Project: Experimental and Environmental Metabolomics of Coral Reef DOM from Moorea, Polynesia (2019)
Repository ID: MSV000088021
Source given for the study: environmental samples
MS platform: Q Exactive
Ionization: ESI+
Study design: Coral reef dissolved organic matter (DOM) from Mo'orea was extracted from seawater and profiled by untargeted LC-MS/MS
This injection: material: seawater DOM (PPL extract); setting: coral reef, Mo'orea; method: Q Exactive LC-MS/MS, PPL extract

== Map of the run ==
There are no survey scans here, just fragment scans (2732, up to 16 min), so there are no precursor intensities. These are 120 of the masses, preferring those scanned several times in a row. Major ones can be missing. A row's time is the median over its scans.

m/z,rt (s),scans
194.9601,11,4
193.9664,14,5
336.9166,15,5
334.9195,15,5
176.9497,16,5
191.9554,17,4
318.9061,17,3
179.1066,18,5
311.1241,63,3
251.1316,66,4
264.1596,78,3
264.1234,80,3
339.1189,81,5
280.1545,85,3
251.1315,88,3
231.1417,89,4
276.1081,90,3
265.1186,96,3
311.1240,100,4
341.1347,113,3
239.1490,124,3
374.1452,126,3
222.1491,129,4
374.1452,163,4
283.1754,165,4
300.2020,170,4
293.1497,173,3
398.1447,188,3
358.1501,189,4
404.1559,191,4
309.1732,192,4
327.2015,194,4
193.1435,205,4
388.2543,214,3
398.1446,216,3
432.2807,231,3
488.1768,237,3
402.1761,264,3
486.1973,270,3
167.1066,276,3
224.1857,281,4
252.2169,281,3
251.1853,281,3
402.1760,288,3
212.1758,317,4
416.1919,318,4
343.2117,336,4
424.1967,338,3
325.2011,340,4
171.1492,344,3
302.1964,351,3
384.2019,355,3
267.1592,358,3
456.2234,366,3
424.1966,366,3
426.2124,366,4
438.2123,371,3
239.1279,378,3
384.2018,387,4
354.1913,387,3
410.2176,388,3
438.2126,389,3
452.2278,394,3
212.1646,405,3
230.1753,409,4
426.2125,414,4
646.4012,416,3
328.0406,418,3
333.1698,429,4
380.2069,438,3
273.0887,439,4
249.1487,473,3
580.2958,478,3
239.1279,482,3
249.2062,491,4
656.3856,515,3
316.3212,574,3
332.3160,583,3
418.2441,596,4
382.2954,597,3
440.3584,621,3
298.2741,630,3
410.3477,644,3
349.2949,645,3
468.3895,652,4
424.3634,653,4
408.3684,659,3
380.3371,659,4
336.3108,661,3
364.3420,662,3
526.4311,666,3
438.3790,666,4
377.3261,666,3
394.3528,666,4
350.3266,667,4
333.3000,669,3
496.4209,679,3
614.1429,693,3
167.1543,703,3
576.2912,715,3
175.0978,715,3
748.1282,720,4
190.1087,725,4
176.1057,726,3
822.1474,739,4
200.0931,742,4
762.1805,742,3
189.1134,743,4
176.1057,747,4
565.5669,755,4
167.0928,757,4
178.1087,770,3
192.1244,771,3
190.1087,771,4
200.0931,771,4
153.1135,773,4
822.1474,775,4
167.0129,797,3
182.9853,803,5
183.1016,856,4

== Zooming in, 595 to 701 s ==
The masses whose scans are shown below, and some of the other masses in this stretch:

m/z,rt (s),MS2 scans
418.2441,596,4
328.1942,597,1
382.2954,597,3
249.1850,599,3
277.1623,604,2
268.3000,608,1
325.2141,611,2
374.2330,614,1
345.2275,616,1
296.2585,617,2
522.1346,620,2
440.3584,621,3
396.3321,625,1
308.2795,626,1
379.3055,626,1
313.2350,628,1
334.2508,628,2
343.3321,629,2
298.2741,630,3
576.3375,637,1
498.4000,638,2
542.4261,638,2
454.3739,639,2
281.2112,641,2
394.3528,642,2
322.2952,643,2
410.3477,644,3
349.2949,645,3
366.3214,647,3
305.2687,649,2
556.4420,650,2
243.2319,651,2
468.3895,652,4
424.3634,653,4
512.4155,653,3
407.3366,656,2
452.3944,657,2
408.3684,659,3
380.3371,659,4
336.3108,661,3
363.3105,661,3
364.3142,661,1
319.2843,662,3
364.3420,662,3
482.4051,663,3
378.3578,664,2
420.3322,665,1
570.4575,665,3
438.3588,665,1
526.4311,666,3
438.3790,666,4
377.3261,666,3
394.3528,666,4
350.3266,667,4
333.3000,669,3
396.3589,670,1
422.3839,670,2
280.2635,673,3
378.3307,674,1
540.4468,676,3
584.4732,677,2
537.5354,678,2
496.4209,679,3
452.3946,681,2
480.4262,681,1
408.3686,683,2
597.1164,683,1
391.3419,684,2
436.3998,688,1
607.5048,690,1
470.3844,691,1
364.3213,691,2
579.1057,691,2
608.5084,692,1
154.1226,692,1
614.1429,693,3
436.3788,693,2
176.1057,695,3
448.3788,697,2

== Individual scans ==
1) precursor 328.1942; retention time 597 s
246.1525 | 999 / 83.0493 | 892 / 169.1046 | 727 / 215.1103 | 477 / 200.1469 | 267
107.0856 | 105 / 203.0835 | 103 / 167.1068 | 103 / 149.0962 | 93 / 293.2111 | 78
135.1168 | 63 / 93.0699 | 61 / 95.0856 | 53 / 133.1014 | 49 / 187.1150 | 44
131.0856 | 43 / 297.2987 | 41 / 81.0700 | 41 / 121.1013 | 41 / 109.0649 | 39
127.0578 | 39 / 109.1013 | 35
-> Ion formula C17H30NO3S+; adduct and structure open.
Assigned peaks: 246.1525 C12H24NO2S+ (C5H6O lost); 215.1103 C11H19O2S+; 200.1469 C11H22NS+; 187.1150 C10H19OS+; 169.1046 C10H17S+; 167.1068 C10H15O2+; 149.0962 C10H13O+; 135.1168 C10H15+; 133.1014 C10H13+; 131.0856 C10H11+; 121.1013 C9H13+; 107.0856 C8H11+; 95.0856 C7H11+; 93.0699 C7H9+; 83.0493 C5H7O+; 81.0700 C6H9+

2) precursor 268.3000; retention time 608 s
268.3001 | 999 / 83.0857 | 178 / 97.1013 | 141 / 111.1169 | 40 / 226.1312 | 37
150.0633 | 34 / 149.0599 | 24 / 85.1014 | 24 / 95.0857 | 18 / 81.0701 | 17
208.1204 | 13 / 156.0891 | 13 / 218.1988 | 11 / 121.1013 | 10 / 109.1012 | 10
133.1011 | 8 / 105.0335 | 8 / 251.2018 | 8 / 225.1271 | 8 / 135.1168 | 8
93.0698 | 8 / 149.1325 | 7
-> Ion formula C18H38N+; adduct and structure open.
Assigned peaks: 268.3001 C18H38N+ precursor; 111.1169 C8H15+; 109.1012 C8H13+; 97.1013 C7H13+; 95.0857 C7H11+; 85.1014 C6H13+; 83.0857 C6H11+; 81.0701 C6H9+

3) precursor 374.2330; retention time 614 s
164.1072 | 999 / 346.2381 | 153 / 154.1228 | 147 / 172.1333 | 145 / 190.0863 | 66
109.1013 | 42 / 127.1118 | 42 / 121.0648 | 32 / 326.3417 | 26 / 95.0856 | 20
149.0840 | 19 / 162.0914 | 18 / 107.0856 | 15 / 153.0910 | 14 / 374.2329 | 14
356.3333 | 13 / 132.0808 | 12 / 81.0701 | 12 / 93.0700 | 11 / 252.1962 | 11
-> Best ion formula, uncertain: C22H32NO4+. This ion alone may not settle the call.
Assigned peaks: 374.2329 C22H32NO4+ precursor; 346.2381 C21H32NO3+ (CO lost); 190.0863 C11H12NO2+; 172.1333 C9H18NO2+; 164.1072 C10H14NO+; 154.1228 C9H16NO+; 127.1118 C8H15O+; 109.1013 C8H13+

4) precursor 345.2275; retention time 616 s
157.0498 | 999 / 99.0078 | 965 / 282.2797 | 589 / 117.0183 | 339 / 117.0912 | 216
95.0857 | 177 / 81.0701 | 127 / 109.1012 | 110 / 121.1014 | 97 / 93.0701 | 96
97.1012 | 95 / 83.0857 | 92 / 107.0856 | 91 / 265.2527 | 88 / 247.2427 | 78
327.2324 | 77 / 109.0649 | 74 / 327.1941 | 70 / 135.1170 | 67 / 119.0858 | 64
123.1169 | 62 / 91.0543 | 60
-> Best ion formula, uncertain: C18H33O6+.
Assigned peaks: 157.0498 C7H9O4+; 135.1170 C10H15+; 123.1169 C9H15+; 121.1014 C9H13+; 119.0858 C9H11+; 117.0912 C6H13O2+; 117.0183 C4H5O4+; 109.1012 C8H13+; 109.0649 C7H9O+; 107.0856 C8H11+; 99.0078 C4H3O3+; 97.1012 C7H13+; 95.0857 C7H11+; 93.0701 C7H9+; 91.0543 C7H7+; 83.0857 C6H11+; 81.0701 C6H9+

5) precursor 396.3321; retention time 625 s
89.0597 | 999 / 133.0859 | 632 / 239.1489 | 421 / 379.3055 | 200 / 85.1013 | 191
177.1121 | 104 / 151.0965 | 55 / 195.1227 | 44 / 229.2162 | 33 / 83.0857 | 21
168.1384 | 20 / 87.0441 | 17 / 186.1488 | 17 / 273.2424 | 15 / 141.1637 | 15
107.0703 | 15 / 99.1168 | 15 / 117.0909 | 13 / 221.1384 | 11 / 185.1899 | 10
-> [M+NH4]+ of C20H42O6; a weak lead is 2-[2-[2-[2-(2-decoxyethoxy)ethoxy]ethoxy]ethoxy]ethanol, CCCCCCCCCCOCCOCCOCCOCCOCCO or something close to it. Likely class: Organooxygen compounds.
Assigned peaks: 379.3055 C20H43O6+ (NH3 lost); 239.1489 C10H23O6+; 195.1227 C8H19O5+; 177.1121 C8H17O4+; 151.0965 C6H15O4+; 133.0859 C6H13O3+; 89.0597 C4H9O2+; 85.1013 C6H13+

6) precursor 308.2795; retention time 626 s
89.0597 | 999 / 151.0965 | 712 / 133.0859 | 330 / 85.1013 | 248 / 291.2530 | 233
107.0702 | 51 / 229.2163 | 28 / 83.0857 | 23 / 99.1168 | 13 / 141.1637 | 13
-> [M+NH4]+ of C16H34O4; a weak lead is 2-[2-(2-decoxyethoxy)ethoxy]ethanol, CCCCCCCCCCOCCOCCOCCO or something close to it. Likely class: Organooxygen compounds.
Assigned peaks: 291.2530 C16H35O4+ (NH3 lost); 151.0965 C6H15O4+; 107.0702 C4H11O3+; 85.1013 C6H13+

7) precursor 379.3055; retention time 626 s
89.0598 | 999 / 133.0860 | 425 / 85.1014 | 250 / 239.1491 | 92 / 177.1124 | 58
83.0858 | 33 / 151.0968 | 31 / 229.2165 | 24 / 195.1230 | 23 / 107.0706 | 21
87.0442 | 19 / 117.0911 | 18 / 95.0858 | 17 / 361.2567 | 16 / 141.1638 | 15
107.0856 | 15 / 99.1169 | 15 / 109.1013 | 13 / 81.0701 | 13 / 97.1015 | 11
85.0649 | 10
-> Appears at about the same time as scan 5, and together they fit one molecule, C20H42O6, as [M+NH4]+ there and [M+H]+ here. The ion is then C20H43O6+.
Assigned peaks: 239.1491 C10H23O6+; 177.1124 C8H17O4+; 133.0860 C6H13O3+; 89.0598 C4H9O2+; 85.1014 C6H13+

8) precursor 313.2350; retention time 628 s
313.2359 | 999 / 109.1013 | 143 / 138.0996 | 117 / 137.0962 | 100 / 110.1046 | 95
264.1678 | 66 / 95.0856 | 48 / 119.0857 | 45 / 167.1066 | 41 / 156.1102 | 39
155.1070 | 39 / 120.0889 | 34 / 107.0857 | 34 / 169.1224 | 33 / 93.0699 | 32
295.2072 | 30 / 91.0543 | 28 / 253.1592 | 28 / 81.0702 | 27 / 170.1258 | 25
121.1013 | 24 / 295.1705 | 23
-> Elutes with scan 6, and the two masses fit one molecule, C16H34O4, as [M+NH4]+ there and [M+Na]+ here. The ion is then C16H34NaO4+.
Assigned peaks: 313.2359 C16H34NaO4+ precursor; 169.1224 C10H17O2+; 155.1070 C9H15O2+; 137.0962 C9H13O+; 121.1013 C9H13+; 119.0857 C9H11+; 109.1013 C8H13+; 107.0857 C8H11+; 95.0856 C7H11+; 93.0699 C7H9+; 91.0543 C7H7+; 81.0702 C6H9+

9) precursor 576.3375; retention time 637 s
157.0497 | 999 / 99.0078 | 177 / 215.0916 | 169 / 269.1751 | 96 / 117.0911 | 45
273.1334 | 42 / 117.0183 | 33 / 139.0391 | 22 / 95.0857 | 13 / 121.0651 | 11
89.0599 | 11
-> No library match. No formula scored well. Low-mass fragments fit 157.0497 C7H9O4+, 99.0078 C4H3O3+.

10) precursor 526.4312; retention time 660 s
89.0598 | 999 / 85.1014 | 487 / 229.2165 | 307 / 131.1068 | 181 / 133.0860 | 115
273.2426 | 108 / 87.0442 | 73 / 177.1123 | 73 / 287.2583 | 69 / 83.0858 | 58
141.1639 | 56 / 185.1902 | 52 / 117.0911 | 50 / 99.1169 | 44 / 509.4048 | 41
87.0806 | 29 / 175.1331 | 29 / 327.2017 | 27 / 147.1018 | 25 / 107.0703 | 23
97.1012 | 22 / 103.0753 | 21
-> [M+NH4]+ of C27H56O8; a weak lead is CCCCCCCCCCOCCOCCOCCOCCOCCOCCOCCOC(C)C or something close to it. Likely class: Organooxygen compounds.
Assigned peaks: 509.4048 C27H57O8+ (NH3 lost); 287.2583 C17H35O3+; 273.2426 C16H33O3+; 229.2165 C14H29O2+; 185.1902 C12H25O+; 141.1639 C10H21+; 131.1068 C7H15O2+; 117.0911 C6H13O2+; 99.1169 C7H15+; 87.0442 C4H7O2+; 85.1014 C6H13+; 83.0858 C6H11+
Ranked candidates for C27H56O8 [M+NH4]+: CCCCCCCCCCOCCOCCOCCOCCOCCOCCOCCOC(C)C 0.13; other 0.87

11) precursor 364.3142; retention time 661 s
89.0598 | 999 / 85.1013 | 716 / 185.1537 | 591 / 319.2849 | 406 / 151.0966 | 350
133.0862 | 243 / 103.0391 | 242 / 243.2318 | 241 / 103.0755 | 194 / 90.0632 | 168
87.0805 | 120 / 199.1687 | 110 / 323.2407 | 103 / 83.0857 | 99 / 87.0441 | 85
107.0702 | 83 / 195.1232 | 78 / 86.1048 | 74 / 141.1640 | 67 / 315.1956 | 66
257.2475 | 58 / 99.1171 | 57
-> [M+H]+ of C20H42O5; a weak lead is 3,6,9,12-Tetraoxatetracosan-1-ol, CCCCCCCCCCCCOCCOCCOCCOCCO or something close to it. What was isolated is the M+1 isotope of that ion.

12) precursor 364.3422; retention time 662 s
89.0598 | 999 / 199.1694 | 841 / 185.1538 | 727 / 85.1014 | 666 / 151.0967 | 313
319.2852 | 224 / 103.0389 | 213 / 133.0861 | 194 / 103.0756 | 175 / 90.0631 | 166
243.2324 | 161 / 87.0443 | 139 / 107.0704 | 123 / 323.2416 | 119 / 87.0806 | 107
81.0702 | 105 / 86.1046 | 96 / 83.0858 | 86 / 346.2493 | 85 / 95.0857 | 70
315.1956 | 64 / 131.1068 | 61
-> [M+NH4]+ of C20H42O4; a weak lead is 2-[2-(2-tetradecoxyethoxy)ethoxy]ethanol, CCCCCCCCCCCCCCOCCOCCOCCO or something close to it.
Assigned peaks: 319.2852 C18H39O4+ (C2H7N lost); 199.1694 C12H23O2+; 185.1538 C11H21O2+; 151.0967 C6H15O4+; 131.1068 C7H15O2+; 107.0704 C4H11O3+; 103.0756 C5H11O2+; 103.0389 C4H7O3+; 95.0857 C7H11+; 87.0806 C5H11O+; 87.0443 C4H7O2+; 85.1014 C6H13+; 83.0858 C6H11+; 81.0702 C6H9+
Ranked candidates for C20H42O4 [M+NH4]+: 2-[2-(2-tetradecoxyethoxy)ethoxy]ethanol, CCCCCCCCCCCCCCOCCOCCOCCO 0.22; other 0.78

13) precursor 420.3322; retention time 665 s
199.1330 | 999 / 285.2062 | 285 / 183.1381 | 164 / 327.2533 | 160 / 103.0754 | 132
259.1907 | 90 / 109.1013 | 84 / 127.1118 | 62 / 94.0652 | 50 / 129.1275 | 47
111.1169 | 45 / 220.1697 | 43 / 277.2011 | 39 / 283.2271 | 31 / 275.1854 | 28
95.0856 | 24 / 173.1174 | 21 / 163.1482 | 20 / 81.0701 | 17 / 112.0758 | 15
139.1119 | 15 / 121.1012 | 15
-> [M+NH4]+ of C22H42O6; a weak lead is Bis(2-butoxyethyl) decanedioate, CCCCOCCOC(=O)CCCCCCCCC(=O)OCCOCCCC or something close to it.
Assigned peaks: 327.2533 C19H35O4+; 259.1907 C14H27O4+; 220.1697 C14H22NO+; 199.1330 C11H19O3+; 183.1381 C11H19O2+; 129.1275 C8H17O+; 127.1118 C8H15O+; 111.1169 C8H15+; 109.1013 C8H13+; 103.0754 C5H11O2+

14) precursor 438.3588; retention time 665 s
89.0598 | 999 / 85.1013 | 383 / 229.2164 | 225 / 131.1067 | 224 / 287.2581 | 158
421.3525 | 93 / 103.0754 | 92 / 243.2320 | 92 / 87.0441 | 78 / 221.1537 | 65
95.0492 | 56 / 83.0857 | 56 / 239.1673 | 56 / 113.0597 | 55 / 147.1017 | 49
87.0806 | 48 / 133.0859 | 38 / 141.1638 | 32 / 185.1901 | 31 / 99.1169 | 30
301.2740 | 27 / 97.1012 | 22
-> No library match. Ranked ion formulas (unconfirmed): C26H48NO4+, score 0.66. If C26H48NO4+: fragments: 287.2581 C17H35O3+, 243.2320 C15H31O2+, 229.2164 C14H29O2+, 221.1537 C14H21O2+, 147.1017 C7H15O3+, 131.1067 C7H15O2+, 113.0597 C6H9O2+, 103.0754 C5H11O2+, 95.0492 C6H7O+, 87.0806 C5H11O+, 87.0441 C4H7O2+, 85.1013 C6H13+, 83.0857 C6H11+.

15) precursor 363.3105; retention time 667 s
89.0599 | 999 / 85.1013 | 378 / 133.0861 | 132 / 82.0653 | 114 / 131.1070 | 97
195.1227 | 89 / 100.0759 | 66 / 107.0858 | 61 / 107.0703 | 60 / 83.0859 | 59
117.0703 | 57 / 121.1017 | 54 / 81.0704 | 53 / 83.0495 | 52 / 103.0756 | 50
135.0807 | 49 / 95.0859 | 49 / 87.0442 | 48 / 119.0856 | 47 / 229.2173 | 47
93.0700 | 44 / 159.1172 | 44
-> [M+H]+ of C20H42O5; a weak lead is 3,6,9,12-Tetraoxatetracosan-1-ol, CCCCCCCCCCCCOCCOCCOCCOCCO or something close to it. Likely class: Organooxygen compounds.
Assigned peaks: 229.2173 C14H29O2+; 195.1227 C8H19O5+; 159.1172 C12H15+; 135.0807 C9H11O+; 131.1070 C7H15O2+; 121.1017 C9H13+; 119.0856 C9H11+; 117.0703 C9H9+; 107.0858 C8H11+; 107.0703 C4H11O3+; 103.0756 C5H11O2+; 95.0859 C7H11+; 93.0700 C7H9+; 87.0442 C4H7O2+; 85.1013 C6H13+; 83.0859 C6H11+; 83.0495 C5H7O+; 81.0704 C6H9+
Ranked candidates for C20H42O5 [M+H]+: 3,6,9,12-Tetraoxatetracosan-1-ol, CCCCCCCCCCCCOCCOCCOCCOCCO 0.29; 2-[2-[2-[2-(3-methylundecoxy)ethoxy]ethoxy]ethoxy]ethanol, CCCCCCCCC(C)CCOCCOCCOCCOCCO 0.03; other 0.68

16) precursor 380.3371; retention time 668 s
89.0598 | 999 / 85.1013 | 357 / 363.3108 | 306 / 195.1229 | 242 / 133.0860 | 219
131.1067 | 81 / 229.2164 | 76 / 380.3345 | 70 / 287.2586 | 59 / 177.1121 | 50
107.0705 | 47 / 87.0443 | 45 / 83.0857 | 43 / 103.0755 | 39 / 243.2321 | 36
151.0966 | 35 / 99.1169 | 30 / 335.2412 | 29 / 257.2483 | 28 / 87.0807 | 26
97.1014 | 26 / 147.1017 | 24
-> Comes out with scan 15, and together they fit one molecule, C20H42O5, as [M+H]+ there and [M+NH4]+ here. [M+NH4]+ of C20H42O5: 3,6,9,12-Tetraoxatetracosan-1-ol, CCCCCCCCCCCCOCCOCCOCCOCCO, or an isomer much like it. Likely class: Organooxygen compounds.
Assigned peaks: 380.3345 C20H46NO5+ precursor; 363.3108 C20H43O5+ (NH3 lost); 287.2586 C17H35O3+; 195.1229 C8H19O5+; 131.1067 C7H15O2+; 107.0705 C4H11O3+; 87.0443 C4H7O2+; 85.1013 C6H13+; 83.0857 C6H11+
Ranked candidates for C20H42O5 [M+NH4]+: 3,6,9,12-Tetraoxatetracosan-1-ol, CCCCCCCCCCCCOCCOCCOCCOCCO 0.32; CCCCCCCCCCOCCOCCOCC(C)OCC(C)O (in silico) 0.07; other 0.61

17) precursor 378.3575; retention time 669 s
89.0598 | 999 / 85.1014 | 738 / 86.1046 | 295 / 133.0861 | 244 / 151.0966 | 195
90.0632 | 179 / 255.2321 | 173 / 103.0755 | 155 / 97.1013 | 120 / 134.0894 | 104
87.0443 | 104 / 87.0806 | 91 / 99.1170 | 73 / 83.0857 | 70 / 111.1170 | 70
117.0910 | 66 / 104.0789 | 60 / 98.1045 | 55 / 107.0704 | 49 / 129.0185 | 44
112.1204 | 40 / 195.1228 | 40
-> [M+NH4]+ of C21H44O4; a weak lead is 2-[2-(2-pentadecoxyethoxy)ethoxy]ethanol, CCCCCCCCCCCCCCCOCCOCCOCCO or something close to it. Likely class: Organooxygen compounds.
Assigned peaks: 151.0966 C6H15O4+; 117.0910 C6H13O2+; 111.1170 C8H15+; 107.0704 C4H11O3+; 103.0755 C5H11O2+; 99.1170 C7H15+; 97.1013 C7H13+; 87.0806 C5H11O+; 87.0443 C4H7O2+; 85.1014 C6H13+; 83.0857 C6H11+
Ranked candidates for C21H44O4 [M+NH4]+: 2-[2-(2-pentadecoxyethoxy)ethoxy]ethanol, CCCCCCCCCCCCCCCOCCOCCOCCO 0.28; other 0.72

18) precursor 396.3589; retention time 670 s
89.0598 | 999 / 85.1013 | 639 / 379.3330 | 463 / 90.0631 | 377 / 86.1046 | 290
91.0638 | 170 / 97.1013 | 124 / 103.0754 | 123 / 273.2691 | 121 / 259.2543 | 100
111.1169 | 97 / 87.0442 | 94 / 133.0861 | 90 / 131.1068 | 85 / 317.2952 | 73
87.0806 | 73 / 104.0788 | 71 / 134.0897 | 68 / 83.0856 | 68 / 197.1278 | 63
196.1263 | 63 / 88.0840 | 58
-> Best ion formula, uncertain: C23H46N3O2+.
Assigned peaks: 379.3330 C23H43N2O2+ (NH3 lost); 317.2952 C21H37N2+; 197.1278 C10H17N2O2+; 131.1068 C7H15O2+; 111.1169 C8H15+; 103.0754 C5H11O2+; 97.1013 C7H13+; 87.0806 C5H11O+; 87.0442 C4H7O2+; 85.1013 C6H13+; 83.0856 C6H11+

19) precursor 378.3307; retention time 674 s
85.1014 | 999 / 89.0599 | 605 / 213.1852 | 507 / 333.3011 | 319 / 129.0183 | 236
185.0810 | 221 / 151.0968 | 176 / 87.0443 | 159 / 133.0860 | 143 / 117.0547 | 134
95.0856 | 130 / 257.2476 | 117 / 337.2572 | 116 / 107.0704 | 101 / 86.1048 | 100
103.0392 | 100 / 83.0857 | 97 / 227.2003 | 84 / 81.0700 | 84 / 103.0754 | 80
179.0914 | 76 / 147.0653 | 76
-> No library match. No formula scored well. Low-mass fragments fit 151.0968 C6H15O4+, 147.0653 C6H11O4+, 133.0860 C6H13O3+, 129.0183 C5H5O4+, 117.0547 C5H9O3+, 107.0704 C4H11O3+, 103.0754 C5H11O2+, 103.0392 C4H7O3+, 95.0856 C7H11+, 89.0599 C4H9O2+, 87.0443 C4H7O2+, 85.1014 C6H13+, 83.0857 C6H11+, 81.0700 C6H9+. Possible markers: 89.0599 (polyethylene glycol unit).

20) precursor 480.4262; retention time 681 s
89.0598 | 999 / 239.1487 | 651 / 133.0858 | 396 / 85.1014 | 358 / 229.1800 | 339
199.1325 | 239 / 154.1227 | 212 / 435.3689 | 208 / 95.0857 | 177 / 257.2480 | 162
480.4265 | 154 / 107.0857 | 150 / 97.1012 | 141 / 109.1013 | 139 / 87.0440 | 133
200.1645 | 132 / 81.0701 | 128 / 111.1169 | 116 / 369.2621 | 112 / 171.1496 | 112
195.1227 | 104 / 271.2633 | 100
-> Ion formula C26H58NO6+; adduct and structure open. Likely class: Organooxygen compounds.
Assigned peaks: 480.4265 C26H58NO6+ precursor; 435.3689 C24H51O6+ (C2H7N lost); 257.2480 C16H33O2+; 239.1487 C10H23O6+; 229.1800 C13H25O3+; 200.1645 C11H22NO2+; 199.1325 C11H19O3+; 195.1227 C8H19O5+; 154.1227 C9H16NO+; 111.1169 C8H15+; 109.1013 C8H13+; 107.0857 C8H11+; 97.1012 C7H13+; 95.0857 C7H11+; 87.0440 C4H7O2+; 85.1014 C6H13+; 81.0701 C6H9+

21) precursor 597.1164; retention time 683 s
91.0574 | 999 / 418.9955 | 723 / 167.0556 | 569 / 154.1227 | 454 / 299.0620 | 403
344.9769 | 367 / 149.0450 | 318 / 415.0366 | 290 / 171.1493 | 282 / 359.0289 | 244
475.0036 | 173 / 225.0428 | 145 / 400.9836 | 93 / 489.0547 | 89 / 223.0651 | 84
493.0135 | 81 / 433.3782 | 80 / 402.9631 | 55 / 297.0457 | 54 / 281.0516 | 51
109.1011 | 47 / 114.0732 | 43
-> Reads as siloxane background ion.

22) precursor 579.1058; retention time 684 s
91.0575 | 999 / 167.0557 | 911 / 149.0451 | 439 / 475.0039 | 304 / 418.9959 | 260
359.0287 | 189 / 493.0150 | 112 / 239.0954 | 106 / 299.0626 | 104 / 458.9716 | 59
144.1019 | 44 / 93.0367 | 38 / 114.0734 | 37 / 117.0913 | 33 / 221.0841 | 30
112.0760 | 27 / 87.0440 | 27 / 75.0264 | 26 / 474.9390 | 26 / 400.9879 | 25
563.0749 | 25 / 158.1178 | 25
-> Reads as siloxane background ion.

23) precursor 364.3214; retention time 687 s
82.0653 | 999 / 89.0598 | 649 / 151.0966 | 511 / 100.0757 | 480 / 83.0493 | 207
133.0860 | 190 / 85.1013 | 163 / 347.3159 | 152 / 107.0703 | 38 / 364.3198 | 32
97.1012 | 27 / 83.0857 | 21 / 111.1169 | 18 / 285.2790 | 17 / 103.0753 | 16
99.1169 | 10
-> Ion formula C23H42NO2+; adduct and structure open. A better scan would help confirm this.
Assigned peaks: 364.3198 C23H42NO2+ precursor; 100.0757 C5H10NO+; 85.1013 C6H13+; 83.0493 C5H7O+; 82.0653 C5H8N+

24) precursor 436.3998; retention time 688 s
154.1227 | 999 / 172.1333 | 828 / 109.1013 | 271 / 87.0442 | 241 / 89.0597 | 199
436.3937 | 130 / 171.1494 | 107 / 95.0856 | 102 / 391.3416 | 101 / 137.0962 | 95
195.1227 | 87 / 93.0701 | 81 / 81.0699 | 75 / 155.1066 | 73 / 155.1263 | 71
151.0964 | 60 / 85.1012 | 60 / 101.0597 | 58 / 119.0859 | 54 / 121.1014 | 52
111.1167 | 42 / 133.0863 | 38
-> Best ion formula, uncertain: C24H54NO5+.
Assigned peaks: 391.3416 C22H47O5+ (C2H7N lost); 195.1227 C8H19O5+; 172.1333 C9H18NO2+; 155.1066 C9H15O2+; 154.1227 C9H16NO+; 151.0964 C6H15O4+; 137.0962 C9H13O+; 121.1014 C9H13+; 119.0859 C9H11+; 111.1167 C8H15+; 109.1013 C8H13+; 101.0597 C5H9O2+; 95.0856 C7H11+; 93.0701 C7H9+; 87.0442 C4H7O2+; 85.1012 C6H13+; 81.0699 C6H9+

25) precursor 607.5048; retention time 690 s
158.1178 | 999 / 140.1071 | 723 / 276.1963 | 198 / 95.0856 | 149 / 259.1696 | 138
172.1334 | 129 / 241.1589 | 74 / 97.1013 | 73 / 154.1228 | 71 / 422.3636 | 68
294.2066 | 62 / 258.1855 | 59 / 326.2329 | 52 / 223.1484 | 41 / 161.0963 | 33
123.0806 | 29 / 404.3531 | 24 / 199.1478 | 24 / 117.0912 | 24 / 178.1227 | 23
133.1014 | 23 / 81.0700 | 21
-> Best ion formula, uncertain: C36H67N2O5+. A better scan would help confirm this.
Assigned peaks: 422.3636 C26H48NO3+; 326.2329 C18H32NO4+; 294.2066 C17H28NO3+; 276.1963 C17H26NO2+; 259.1696 C17H23O2+; 258.1855 C17H24NO+; 241.1589 C17H21O+; 223.1484 C17H19+; 172.1334 C9H18NO2+; 158.1178 C8H16NO2+; 154.1228 C9H16NO+; 140.1071 C8H14NO+; 97.1013 C7H13+; 95.0856 C7H11+

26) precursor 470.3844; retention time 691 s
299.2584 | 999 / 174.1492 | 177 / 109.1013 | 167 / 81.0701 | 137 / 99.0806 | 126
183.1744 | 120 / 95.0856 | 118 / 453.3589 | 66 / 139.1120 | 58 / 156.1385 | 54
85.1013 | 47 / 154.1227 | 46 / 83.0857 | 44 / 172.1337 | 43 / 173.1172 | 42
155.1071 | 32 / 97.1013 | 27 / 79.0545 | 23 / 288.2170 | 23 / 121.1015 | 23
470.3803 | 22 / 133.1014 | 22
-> Ion formula C27H52NO5+; adduct and structure open. A better scan would help confirm this.
Assigned peaks: 470.3803 C27H52NO5+ precursor; 453.3589 C27H49O5+ (NH3 lost); 299.2584 C18H35O3+; 183.1744 C12H23O+; 174.1492 C9H20NO2+; 173.1172 C9H17O3+; 172.1337 C9H18NO2+; 156.1385 C9H18NO+; 154.1227 C9H16NO+; 139.1120 C9H15O+; 109.1013 C8H13+; 99.0806 C6H11O+; 95.0856 C7H11+; 85.1013 C6H13+; 83.0857 C6H11+; 81.0701 C6H9+

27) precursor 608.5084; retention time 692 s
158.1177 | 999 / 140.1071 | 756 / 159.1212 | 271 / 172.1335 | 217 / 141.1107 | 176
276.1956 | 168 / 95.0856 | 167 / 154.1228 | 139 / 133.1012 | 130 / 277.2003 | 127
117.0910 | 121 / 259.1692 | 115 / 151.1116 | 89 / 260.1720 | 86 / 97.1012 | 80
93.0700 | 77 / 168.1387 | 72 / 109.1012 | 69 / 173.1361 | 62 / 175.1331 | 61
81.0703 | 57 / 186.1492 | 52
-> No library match. Ranked ion formulas (unconfirmed): C33H70NO8+, score 0.15. Low-mass fragments fit 172.1335 C9H18NO2+, 168.1387 C10H18NO+, 158.1177 C8H16NO2+, 154.1228 C9H16NO+, 151.1116 C10H15O+, 140.1071 C8H14NO+, 133.1012 C10H13+, 117.0910 C6H13O2+, 109.1012 C8H13+, 97.1012 C7H13+, 95.0856 C7H11+, 93.0700 C7H9+, 81.0703 C6H9+.

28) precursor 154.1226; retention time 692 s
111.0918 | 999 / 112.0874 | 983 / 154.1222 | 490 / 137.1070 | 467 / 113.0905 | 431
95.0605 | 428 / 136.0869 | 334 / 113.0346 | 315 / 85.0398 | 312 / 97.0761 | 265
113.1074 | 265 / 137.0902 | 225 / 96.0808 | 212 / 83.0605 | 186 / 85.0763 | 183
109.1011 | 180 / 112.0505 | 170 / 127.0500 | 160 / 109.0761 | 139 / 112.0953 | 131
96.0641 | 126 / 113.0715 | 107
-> Ion formula C9H16NO+; adduct and structure open. Much of the strong signal is not assigned to this ion.

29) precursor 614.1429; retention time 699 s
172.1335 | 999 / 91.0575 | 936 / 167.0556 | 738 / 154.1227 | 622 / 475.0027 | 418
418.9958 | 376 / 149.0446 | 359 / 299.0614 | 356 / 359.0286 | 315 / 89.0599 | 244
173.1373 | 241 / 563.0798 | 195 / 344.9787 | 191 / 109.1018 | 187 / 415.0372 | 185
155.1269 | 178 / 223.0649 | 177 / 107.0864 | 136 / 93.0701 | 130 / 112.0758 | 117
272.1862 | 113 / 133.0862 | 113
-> Reads as siloxane background ion. A better scan would help confirm this.

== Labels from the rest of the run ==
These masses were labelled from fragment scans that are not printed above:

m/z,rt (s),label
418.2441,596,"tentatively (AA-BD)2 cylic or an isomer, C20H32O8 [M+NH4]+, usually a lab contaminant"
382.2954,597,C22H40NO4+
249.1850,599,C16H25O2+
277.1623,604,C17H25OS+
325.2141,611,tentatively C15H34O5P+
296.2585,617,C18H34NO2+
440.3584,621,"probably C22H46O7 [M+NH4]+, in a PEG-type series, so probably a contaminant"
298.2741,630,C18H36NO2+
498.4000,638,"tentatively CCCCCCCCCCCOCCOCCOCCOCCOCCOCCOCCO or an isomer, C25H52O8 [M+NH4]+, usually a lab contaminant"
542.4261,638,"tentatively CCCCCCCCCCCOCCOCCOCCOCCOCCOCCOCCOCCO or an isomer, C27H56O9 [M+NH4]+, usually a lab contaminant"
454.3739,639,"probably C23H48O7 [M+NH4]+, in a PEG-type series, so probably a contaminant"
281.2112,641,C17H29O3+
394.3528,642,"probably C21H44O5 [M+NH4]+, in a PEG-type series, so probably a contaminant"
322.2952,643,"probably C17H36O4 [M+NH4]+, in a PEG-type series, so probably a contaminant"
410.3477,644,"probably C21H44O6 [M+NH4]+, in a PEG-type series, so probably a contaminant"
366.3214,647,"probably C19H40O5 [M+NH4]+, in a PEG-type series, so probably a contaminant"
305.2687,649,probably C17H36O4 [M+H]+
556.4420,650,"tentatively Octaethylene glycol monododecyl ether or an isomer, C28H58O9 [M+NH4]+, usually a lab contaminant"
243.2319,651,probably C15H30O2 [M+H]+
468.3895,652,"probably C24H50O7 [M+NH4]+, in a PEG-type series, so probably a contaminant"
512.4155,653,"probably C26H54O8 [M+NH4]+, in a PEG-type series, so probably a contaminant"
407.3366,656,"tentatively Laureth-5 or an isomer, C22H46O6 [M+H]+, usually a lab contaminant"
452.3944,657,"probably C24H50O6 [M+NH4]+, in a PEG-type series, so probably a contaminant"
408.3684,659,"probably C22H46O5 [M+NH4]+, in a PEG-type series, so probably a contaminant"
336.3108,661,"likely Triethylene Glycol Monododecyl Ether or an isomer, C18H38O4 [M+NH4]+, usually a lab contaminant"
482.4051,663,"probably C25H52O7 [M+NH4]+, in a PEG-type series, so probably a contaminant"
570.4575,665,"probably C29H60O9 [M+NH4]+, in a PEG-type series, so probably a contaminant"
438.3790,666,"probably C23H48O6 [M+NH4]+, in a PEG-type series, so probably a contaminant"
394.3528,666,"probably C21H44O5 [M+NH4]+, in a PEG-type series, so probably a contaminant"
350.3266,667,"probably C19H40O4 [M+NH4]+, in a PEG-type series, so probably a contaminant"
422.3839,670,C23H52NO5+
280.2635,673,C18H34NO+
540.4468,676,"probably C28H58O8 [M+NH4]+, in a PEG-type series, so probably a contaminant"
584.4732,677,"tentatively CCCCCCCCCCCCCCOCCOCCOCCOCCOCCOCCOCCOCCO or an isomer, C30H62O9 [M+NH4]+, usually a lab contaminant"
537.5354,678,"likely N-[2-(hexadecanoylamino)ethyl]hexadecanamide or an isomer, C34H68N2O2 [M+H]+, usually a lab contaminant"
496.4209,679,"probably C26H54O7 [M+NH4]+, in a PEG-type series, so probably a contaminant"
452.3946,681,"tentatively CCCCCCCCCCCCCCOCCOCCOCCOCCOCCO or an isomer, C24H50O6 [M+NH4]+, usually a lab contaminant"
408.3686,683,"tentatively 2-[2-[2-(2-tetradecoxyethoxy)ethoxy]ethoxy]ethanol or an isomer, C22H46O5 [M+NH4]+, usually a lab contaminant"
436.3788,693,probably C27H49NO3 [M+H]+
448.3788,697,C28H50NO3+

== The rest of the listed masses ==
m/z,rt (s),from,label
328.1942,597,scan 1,C17H30NO3S+
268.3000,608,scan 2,C18H38N+
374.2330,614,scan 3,tentatively C22H32NO4+
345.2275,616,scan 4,tentatively C18H33O6+
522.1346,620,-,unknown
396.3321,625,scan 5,"tentatively 2-[2-[2-[2-(2-decoxyethoxy)ethoxy]ethoxy]ethoxy]ethanol or an isomer, C20H42O6 [M+NH4]+, usually a lab contaminant"
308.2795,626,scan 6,"tentatively 2-[2-(2-decoxyethoxy)ethoxy]ethanol or an isomer, C16H34O4 [M+NH4]+, usually a lab contaminant"
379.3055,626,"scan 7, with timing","probably [M+H]+ of the molecule that gives 396.3321 (C20H42O6), usually a lab contaminant"
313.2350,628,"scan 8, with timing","probably [M+Na]+ of the molecule that gives 308.2795 (tentatively 2-[2-(2-decoxyethoxy)ethoxy]ethanol or an isomer), usually a lab contaminant"
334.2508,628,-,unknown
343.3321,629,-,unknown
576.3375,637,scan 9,unknown
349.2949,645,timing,"probably [M+H]+ of the molecule that gives 366.3214 (C19H40O5), in a PEG-type series, so probably a contaminant"
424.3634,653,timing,"probably [M+NH4]+ of the molecule that gives 407.3366 (tentatively Laureth-5 or an isomer), usually a lab contaminant"
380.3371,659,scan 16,"3,6,9,12-Tetraoxatetracosan-1-ol or an isomer, C20H42O5 [M+NH4]+, usually a lab contaminant"
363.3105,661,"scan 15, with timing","probably [M+H]+ of the molecule that gives 380.3371 (3,6,9,12-Tetraoxatetracosan-1-ol or an isomer), usually a lab contaminant"
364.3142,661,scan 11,perhaps an isotope peak of C20H43O5+
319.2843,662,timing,"probably [M+H]+ of the molecule that gives 336.3108 (likely Triethylene Glycol Monododecyl Ether or an isomer), usually a lab contaminant"
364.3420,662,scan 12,"tentatively 2-[2-(2-tetradecoxyethoxy)ethoxy]ethanol or an isomer, C20H42O4 [M+NH4]+, usually a lab contaminant"
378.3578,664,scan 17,"tentatively 2-[2-(2-pentadecoxyethoxy)ethoxy]ethanol or an isomer, C21H44O4 [M+NH4]+, usually a lab contaminant"
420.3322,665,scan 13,"tentatively Bis(2-butoxyethyl) decanedioate or an isomer, C22H42O6 [M+NH4]+, usually a lab contaminant"
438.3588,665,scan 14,unknown
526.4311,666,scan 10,"tentatively CCCCCCCCCCOCCOCCOCCOCCOCCOCCOCCOC(C)C or an isomer, C27H56O8 [M+NH4]+, usually a lab contaminant"
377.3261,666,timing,"probably [M+H]+ of the molecule that gives 394.3528 (C21H44O5), in a PEG-type series, so probably a contaminant"
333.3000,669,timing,"probably [M+H]+ of the molecule that gives 350.3266 (C19H40O4), in a PEG-type series, so probably a contaminant"
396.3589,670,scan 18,tentatively C23H46N3O2+
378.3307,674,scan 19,unknown
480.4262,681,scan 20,C26H58NO6+
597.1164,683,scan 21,probably a siloxane background ion
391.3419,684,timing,"probably [M+H]+ of the molecule that gives 408.3686 (C22H46O5), usually a lab contaminant"
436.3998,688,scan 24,tentatively C24H54NO5+
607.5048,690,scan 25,tentatively C36H67N2O5+
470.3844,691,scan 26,probably C27H52NO5+
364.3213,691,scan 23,probably C23H42NO2+
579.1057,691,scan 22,probably a siloxane background ion
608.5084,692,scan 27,unknown
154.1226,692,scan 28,probably C9H16NO+ (the spectrum may be mixed)
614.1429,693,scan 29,probably a siloxane background ion
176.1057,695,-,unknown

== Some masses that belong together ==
- At 625 s, 2 masses probably come from one molecule, tentatively 2-[2-[2-[2-(2-decoxyethoxy)ethoxy]ethoxy]ethoxy]ethanol or an isomer (C20H42O6), usually a lab contaminant: 396.3321 [M+NH4]+ and 379.3055 [M+H]+.
- At 626 s, 2 masses probably come from one molecule, tentatively 2-[2-(2-decoxyethoxy)ethoxy]ethanol or an isomer (C16H34O4), usually a lab contaminant: 308.2795 [M+NH4]+ and 313.2350 [M+Na]+.
- At 647 s, 2 masses probably come from one molecule, C19H40O5, in a PEG-type series, so probably a contaminant: 366.3214 [M+NH4]+ and 349.2949 [M+H]+.
- At 656 s, 2 masses probably come from one molecule, tentatively Laureth-5 or an isomer (C22H46O6), usually a lab contaminant: 407.3366 [M+H]+ and 424.3634 [M+NH4]+.
- At 659 s, 2 masses probably come from one molecule, 3,6,9,12-Tetraoxatetracosan-1-ol or an isomer (C20H42O5), usually a lab contaminant: 380.3371 [M+NH4]+ and 363.3105 [M+H]+.
- At 661 s, 2 masses probably come from one molecule, likely Triethylene Glycol Monododecyl Ether or an isomer (C18H38O4), usually a lab contaminant: 336.3108 [M+NH4]+ and 319.2843 [M+H]+.
- At 666 s, 2 masses probably come from one molecule, C21H44O5, in a PEG-type series, so probably a contaminant: 394.3528 [M+NH4]+ and 377.3261 [M+H]+.
- At 667 s, 2 masses probably come from one molecule, C19H40O4, in a PEG-type series, so probably a contaminant: 350.3266 [M+NH4]+ and 333.3000 [M+H]+.
- At 683 s, 2 masses probably come from one molecule, tentatively 2-[2-[2-(2-tetradecoxyethoxy)ethoxy]ethoxy]ethanol or an isomer (C22H46O5), usually a lab contaminant: 408.3686 [M+NH4]+ and 391.3419 [M+H]+.